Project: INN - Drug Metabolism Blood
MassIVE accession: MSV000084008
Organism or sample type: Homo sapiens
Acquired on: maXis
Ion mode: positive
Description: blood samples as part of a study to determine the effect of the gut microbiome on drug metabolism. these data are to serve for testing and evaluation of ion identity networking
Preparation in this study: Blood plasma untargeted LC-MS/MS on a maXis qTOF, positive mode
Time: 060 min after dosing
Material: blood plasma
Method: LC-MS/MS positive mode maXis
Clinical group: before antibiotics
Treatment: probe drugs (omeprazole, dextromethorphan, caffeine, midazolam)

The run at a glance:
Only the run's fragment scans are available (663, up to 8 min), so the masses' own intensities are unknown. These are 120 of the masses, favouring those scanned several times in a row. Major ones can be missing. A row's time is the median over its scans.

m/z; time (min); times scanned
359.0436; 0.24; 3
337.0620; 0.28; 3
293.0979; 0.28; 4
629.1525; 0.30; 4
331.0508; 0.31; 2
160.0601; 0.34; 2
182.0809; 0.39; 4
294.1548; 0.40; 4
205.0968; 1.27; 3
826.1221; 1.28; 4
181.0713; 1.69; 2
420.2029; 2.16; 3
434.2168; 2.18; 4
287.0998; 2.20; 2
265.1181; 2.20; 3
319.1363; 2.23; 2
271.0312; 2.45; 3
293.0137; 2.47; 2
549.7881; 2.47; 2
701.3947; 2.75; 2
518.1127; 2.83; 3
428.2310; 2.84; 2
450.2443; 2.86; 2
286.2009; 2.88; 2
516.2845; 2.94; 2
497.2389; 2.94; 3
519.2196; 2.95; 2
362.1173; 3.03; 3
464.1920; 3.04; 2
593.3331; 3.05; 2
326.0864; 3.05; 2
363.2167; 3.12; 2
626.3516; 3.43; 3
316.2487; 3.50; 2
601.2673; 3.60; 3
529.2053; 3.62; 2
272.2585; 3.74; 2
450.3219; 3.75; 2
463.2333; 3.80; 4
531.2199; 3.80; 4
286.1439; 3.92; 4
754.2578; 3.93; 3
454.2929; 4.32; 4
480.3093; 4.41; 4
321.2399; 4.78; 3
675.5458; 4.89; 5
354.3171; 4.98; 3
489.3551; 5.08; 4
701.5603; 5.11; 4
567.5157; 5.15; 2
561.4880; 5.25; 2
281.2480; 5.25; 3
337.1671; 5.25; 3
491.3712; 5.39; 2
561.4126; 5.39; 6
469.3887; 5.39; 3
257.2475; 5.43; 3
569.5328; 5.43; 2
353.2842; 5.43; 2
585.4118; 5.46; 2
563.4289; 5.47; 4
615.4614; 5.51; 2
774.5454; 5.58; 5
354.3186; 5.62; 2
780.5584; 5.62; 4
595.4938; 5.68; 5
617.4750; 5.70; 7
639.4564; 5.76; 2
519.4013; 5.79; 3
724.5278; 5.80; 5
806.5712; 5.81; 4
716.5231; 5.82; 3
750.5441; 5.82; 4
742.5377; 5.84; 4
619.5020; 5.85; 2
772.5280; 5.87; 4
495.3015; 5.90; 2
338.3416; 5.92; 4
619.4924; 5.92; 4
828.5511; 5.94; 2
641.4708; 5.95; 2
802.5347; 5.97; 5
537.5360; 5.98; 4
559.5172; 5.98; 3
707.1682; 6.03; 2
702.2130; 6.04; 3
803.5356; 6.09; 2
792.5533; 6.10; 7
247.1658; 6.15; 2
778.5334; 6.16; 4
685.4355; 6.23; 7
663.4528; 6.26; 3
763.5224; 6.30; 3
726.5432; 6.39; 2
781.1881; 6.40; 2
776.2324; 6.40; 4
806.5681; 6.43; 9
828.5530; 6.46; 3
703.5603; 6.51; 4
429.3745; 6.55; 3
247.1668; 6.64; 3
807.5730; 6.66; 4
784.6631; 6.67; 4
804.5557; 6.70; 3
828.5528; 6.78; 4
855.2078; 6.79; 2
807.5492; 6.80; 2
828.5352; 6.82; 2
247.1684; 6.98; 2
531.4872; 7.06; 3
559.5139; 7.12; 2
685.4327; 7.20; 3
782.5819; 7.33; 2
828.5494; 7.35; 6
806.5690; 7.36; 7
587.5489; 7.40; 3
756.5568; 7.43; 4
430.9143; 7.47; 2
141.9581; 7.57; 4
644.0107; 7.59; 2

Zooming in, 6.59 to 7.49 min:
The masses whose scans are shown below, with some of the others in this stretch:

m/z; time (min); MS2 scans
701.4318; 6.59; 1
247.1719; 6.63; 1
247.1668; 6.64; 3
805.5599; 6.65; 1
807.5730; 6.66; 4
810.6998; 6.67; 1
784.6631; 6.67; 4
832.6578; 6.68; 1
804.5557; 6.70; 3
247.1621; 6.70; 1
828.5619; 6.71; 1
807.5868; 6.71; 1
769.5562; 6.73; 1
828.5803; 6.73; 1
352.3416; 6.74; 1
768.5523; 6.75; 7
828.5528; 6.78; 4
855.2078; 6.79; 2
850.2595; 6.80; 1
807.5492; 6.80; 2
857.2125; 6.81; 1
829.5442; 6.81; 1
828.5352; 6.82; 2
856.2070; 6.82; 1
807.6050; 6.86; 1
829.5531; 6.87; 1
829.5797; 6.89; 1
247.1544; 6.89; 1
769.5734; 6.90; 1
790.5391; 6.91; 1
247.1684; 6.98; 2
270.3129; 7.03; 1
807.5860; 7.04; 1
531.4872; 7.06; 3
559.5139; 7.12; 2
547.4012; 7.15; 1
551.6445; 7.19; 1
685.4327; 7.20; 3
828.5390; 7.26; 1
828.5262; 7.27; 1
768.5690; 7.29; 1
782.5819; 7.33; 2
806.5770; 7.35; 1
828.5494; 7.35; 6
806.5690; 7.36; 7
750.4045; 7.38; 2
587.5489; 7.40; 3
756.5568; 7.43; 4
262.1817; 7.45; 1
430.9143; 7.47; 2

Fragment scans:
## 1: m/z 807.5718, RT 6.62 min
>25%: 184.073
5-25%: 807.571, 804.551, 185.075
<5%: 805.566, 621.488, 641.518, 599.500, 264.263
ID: Probably PC 38:6, C46H80NO8P, as [M+H]+. The selected precursor is its M+1 isotope peak.

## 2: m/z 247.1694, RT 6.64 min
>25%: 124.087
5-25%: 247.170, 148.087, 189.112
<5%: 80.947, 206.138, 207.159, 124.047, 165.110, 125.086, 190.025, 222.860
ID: Tentative composition C12H19N6+.
Peak assignments: 207.159 C11H19N4+ (CN2 lost); 206.138 C10H16N5+ (C2H3N lost); 189.112 C10H13N4+ (C2H6N2 lost); 148.087 C8H10N3+ (C4H9N3 lost); 124.087 C6H10N3+ (C6H9N3 lost)

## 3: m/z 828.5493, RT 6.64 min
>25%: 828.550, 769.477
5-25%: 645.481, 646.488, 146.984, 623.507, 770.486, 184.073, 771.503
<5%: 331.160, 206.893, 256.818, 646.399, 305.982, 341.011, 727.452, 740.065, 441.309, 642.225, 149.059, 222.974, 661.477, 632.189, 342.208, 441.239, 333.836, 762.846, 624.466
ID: Tentatively the lipid PC O-38:7;O (C46H80NO8P, [M+Na]+).
Peak assignments: 828.550 C46H80NNaO8P+ precursor; 769.477 C43H71NaO8P+ (C3H9N lost); 222.974 C7H5NaO5P+; 149.059 C9H9O2+; 146.984 C4H4O4P+

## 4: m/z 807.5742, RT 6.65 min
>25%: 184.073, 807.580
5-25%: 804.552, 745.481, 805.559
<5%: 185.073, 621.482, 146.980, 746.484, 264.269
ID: Tentatively the lipid PC 38:6 (C46H80NO8P, [M+H]+). The selected precursor is its M+1 isotope peak.

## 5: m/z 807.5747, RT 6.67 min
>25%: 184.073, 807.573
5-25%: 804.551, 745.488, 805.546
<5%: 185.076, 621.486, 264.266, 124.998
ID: Tentative composition C46H81NO8P+. The selected precursor is its M+1 isotope peak.

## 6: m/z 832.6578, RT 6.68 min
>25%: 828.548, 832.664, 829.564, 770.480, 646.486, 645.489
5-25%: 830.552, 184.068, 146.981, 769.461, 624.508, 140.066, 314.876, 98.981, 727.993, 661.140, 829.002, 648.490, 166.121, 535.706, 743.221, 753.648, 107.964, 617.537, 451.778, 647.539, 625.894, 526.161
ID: Tentative composition C48H91NNaO8+. This ion alone may not settle the call. Some main peaks are unassigned, so the spectrum may be mixed.

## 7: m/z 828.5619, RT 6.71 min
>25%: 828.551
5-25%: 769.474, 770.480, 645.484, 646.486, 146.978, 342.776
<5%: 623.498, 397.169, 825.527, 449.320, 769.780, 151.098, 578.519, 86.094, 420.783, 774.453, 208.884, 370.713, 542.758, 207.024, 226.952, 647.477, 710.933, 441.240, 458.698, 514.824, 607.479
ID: Tentative composition C46H80NNaO8P+. This scan alone may not settle the call.
Peak assignments: 828.551 C46H80NNaO8P+ precursor; 769.474 C43H71NaO8P+ (C3H9N lost); 86.094 C5H12N+

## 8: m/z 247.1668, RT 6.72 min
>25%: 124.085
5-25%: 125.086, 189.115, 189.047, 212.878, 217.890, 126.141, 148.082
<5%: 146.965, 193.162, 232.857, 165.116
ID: Ion formula C12H19N6+; adduct and structure open. This scan alone may not settle the call.
Peak assignments: 124.085 C6H10N3+ (C6H9N3 lost)

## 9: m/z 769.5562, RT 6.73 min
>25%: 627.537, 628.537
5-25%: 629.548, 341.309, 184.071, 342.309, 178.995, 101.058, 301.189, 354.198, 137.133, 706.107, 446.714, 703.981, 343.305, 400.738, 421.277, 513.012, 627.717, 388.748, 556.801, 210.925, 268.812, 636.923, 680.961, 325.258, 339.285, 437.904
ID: Tentative composition C42H78N2O8P+. This scan alone may not settle the call.
Peak assignments: 628.537 C37H75NO4P+ (C5H3NO4 lost); 339.285 C21H39O3+; 325.258 C15H38N2O3P+; 184.071 C5H15NO4P+; 137.133 C10H17+; 101.058 C5H9O2+

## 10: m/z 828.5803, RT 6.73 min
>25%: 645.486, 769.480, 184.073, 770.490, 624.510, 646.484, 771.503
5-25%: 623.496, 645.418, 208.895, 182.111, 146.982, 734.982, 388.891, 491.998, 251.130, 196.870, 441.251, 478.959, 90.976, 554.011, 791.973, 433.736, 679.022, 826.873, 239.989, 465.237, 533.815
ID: Tentative composition C47H84NNaO7P+.
Peak assignments: 146.982 C2H5NaO4P+

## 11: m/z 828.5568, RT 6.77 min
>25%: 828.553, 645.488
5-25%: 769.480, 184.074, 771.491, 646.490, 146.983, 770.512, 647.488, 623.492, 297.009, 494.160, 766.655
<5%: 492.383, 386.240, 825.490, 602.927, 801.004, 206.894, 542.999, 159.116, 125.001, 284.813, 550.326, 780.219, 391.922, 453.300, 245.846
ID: Tentatively the lipid PC 40:9 (C48H78NO8P, [M+H]+).
Peak assignments: 828.553 C48H79NO8P+ precursor; 771.491 C45H72O8P+ (C3H7N lost); 770.512 C45H73NO7P+ (C3H6O lost); 769.480 C45H70O8P+ (C3H9N lost); 550.326 C30H49NO6P+; 159.116 C12H15+; 146.983 C4H4O4P+

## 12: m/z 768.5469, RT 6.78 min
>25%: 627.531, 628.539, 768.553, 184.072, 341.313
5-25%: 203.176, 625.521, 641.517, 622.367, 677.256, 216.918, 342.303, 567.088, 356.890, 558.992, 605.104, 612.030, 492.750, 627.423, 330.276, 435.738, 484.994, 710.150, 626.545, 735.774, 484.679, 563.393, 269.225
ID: Tentative composition C43H79NO8P+.
Peak assignments: 768.553 C43H79NO8P+ precursor; 628.539 C37H75NO4P+ (C6H4O4 lost); 627.531 C41H71O4+ (C2H8NO4P lost); 330.276 C22H36NO+; 269.225 C20H29+; 203.176 C15H23+; 184.072 C5H15NO4P+

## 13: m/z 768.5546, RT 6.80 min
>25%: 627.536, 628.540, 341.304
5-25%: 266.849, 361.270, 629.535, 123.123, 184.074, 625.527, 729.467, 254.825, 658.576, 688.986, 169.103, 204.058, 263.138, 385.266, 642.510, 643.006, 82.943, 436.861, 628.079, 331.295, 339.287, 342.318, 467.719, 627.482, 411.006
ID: Ion formula C43H79NO8P+; adduct and structure open. Likely class: Glycerophospholipids.
Peak assignments: 658.576 C42H76NO4+ (CH3O4P lost); 627.536 C41H71O4+ (C2H8NO4P lost); 625.527 C38H74O4P+ (C5H5NO4 lost); 361.270 C23H37O3+; 342.318 C24H40N+; 341.304 C21H41O3+; 339.287 C21H39O3+; 331.295 C23H39O+; 263.138 C12H24O4P+

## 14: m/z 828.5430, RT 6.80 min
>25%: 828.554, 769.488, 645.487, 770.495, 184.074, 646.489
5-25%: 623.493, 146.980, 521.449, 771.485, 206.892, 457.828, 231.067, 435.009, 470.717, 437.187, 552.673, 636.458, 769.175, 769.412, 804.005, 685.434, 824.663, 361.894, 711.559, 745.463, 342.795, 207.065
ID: Tentative composition C46H80NNaO8P+. This ion alone may not settle the call.
Peak assignments: 828.554 C46H80NNaO8P+ precursor; 771.485 C43H73NaO8P+ (C3H7N lost); 207.065 C11H11O4+

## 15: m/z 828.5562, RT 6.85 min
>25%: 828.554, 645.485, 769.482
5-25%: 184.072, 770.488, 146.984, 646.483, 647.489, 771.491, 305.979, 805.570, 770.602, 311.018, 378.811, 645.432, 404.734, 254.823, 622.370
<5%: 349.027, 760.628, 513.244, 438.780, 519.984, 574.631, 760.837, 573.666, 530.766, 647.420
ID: Probably PC 38:6, C46H80NO8P, as [M+Na]+. This ion alone may not settle the call.
Peak assignments: 828.554 C46H80NNaO8P+ precursor; 769.482 C43H71NaO8P+ (C3H9N lost); 146.984 C4H4O4P+

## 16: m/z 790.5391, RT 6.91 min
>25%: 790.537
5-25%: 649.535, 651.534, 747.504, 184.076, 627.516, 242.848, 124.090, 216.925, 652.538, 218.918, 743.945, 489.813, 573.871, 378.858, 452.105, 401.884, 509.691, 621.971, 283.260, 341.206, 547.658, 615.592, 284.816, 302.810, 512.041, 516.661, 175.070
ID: Tentative composition C45H77NO8P+.

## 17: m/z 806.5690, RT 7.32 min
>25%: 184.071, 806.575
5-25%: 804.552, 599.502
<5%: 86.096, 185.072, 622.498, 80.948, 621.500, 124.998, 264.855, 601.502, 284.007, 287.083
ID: [M+H]+ of PC 38:6, C46H80NO8P (rule-based lipid annotation).
Peak assignments: 806.575 C46H81NO8P+ precursor; 599.502 C39H67O4+; 184.071 C5H15NO4P+

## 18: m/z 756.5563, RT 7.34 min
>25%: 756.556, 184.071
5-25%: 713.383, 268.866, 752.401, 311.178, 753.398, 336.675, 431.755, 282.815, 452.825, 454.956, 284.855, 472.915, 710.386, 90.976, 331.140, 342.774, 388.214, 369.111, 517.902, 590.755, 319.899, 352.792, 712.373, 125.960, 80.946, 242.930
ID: Level 3: PC 34:3 | C42H78NO8P | [M+H]+.
Peak assignments: 756.556 C42H79NO8P+ precursor; 184.071 C5H15NO4P+

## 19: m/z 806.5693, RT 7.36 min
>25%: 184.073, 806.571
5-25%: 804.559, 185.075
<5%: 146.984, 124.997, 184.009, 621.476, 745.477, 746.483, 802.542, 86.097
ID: Ion C46H81NO8P+, likely [M+H]+ of C46H80NO8P; structure open. Likely class: Glycerophospholipids.

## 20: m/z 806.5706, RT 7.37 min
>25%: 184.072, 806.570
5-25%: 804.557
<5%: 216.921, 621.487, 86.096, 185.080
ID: Level 3: PC 38:6 | C46H80NO8P | [M+H]+.
Peak assignments: 806.570 C46H81NO8P+ precursor; 184.072 C5H15NO4P+

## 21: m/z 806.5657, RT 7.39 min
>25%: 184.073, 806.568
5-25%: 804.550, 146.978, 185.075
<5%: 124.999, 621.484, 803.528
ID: Ion C46H81NO8P+, likely [M+H]+ of C46H80NO8P; structure open. Likely class: Glycerophospholipids.
Peak assignments: 806.568 C46H81NO8P+ precursor; 124.999 C2H6O4P+

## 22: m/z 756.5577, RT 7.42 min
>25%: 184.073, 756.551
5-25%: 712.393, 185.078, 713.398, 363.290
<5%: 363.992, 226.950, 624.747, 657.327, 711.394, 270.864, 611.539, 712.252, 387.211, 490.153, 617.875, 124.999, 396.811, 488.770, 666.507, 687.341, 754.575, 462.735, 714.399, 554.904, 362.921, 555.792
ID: phosphatidylcholine; PC 34:3; C42H78NO8P; [M+H]+.
Peak assignments: 756.551 C42H79NO8P+ precursor; 363.290 C23H39O3+

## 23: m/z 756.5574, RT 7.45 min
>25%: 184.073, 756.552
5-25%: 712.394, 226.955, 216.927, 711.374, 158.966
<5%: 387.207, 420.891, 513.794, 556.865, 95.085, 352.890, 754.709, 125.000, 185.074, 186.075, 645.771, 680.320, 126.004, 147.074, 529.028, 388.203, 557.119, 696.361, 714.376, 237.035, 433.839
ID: phosphatidylcholine; PC 34:3; C42H78NO8P; [M+H]+.

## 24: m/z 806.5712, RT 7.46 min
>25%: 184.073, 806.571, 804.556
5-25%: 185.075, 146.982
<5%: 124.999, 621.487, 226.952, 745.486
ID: Ion C46H81NO8P+, likely [M+H]+ of C46H80NO8P; structure open. Likely class: Glycerophospholipids.
Peak assignments: 806.571 C46H81NO8P+ precursor; 146.982 C4H4O4P+; 124.999 C2H6O4P+

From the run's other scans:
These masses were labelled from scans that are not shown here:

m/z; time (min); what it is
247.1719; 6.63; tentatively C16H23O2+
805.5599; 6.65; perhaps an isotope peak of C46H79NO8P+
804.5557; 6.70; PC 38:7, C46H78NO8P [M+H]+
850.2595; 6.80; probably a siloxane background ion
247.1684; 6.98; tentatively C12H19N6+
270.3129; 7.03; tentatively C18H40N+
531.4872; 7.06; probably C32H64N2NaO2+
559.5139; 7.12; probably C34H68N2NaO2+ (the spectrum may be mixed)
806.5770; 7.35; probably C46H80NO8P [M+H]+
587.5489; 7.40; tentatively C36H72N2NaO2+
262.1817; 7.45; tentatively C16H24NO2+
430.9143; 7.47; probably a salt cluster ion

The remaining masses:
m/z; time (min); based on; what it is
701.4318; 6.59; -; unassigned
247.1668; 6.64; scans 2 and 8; tentatively C12H19N6+
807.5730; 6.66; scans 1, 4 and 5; perhaps an isotope peak of C46H81NO8P+
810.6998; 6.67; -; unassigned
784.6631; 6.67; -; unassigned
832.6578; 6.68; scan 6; tentatively C48H91NNaO8+ (the spectrum may be mixed)
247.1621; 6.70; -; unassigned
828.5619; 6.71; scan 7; tentatively C46H80NNaO8P+
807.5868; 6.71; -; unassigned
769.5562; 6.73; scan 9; tentatively C42H78N2O8P+
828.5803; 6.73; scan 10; tentatively C47H84NNaO7P+
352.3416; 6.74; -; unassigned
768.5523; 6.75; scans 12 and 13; tentatively C43H79NO8P+
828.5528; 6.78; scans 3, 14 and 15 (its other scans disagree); likely PC 38:6, C46H80NO8P [M+Na]+
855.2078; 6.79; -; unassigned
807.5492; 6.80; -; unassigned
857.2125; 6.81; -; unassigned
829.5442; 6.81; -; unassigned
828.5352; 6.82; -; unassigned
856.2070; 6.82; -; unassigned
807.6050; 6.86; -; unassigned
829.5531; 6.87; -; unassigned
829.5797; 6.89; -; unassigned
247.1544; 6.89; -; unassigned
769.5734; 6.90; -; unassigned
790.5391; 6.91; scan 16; tentatively C45H77NO8P+
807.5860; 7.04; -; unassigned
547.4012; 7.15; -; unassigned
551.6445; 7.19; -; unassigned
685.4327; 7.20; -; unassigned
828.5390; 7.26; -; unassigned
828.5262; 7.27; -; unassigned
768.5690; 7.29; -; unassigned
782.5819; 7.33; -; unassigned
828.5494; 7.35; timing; probably [M+Na]+ of the molecule that gives 806.5690 (PC 38:6)
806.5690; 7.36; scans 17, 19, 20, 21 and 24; PC 38:6, C46H80NO8P [M+H]+
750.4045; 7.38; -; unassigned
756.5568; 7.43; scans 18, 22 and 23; PC 34:3, C42H78NO8P [M+H]+

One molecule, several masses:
- At 7.36 min, 2 masses probably come from one molecule, PC 38:6 (C46H80NO8P): 806.5690 [M+H]+ and 828.5494 [M+Na]+.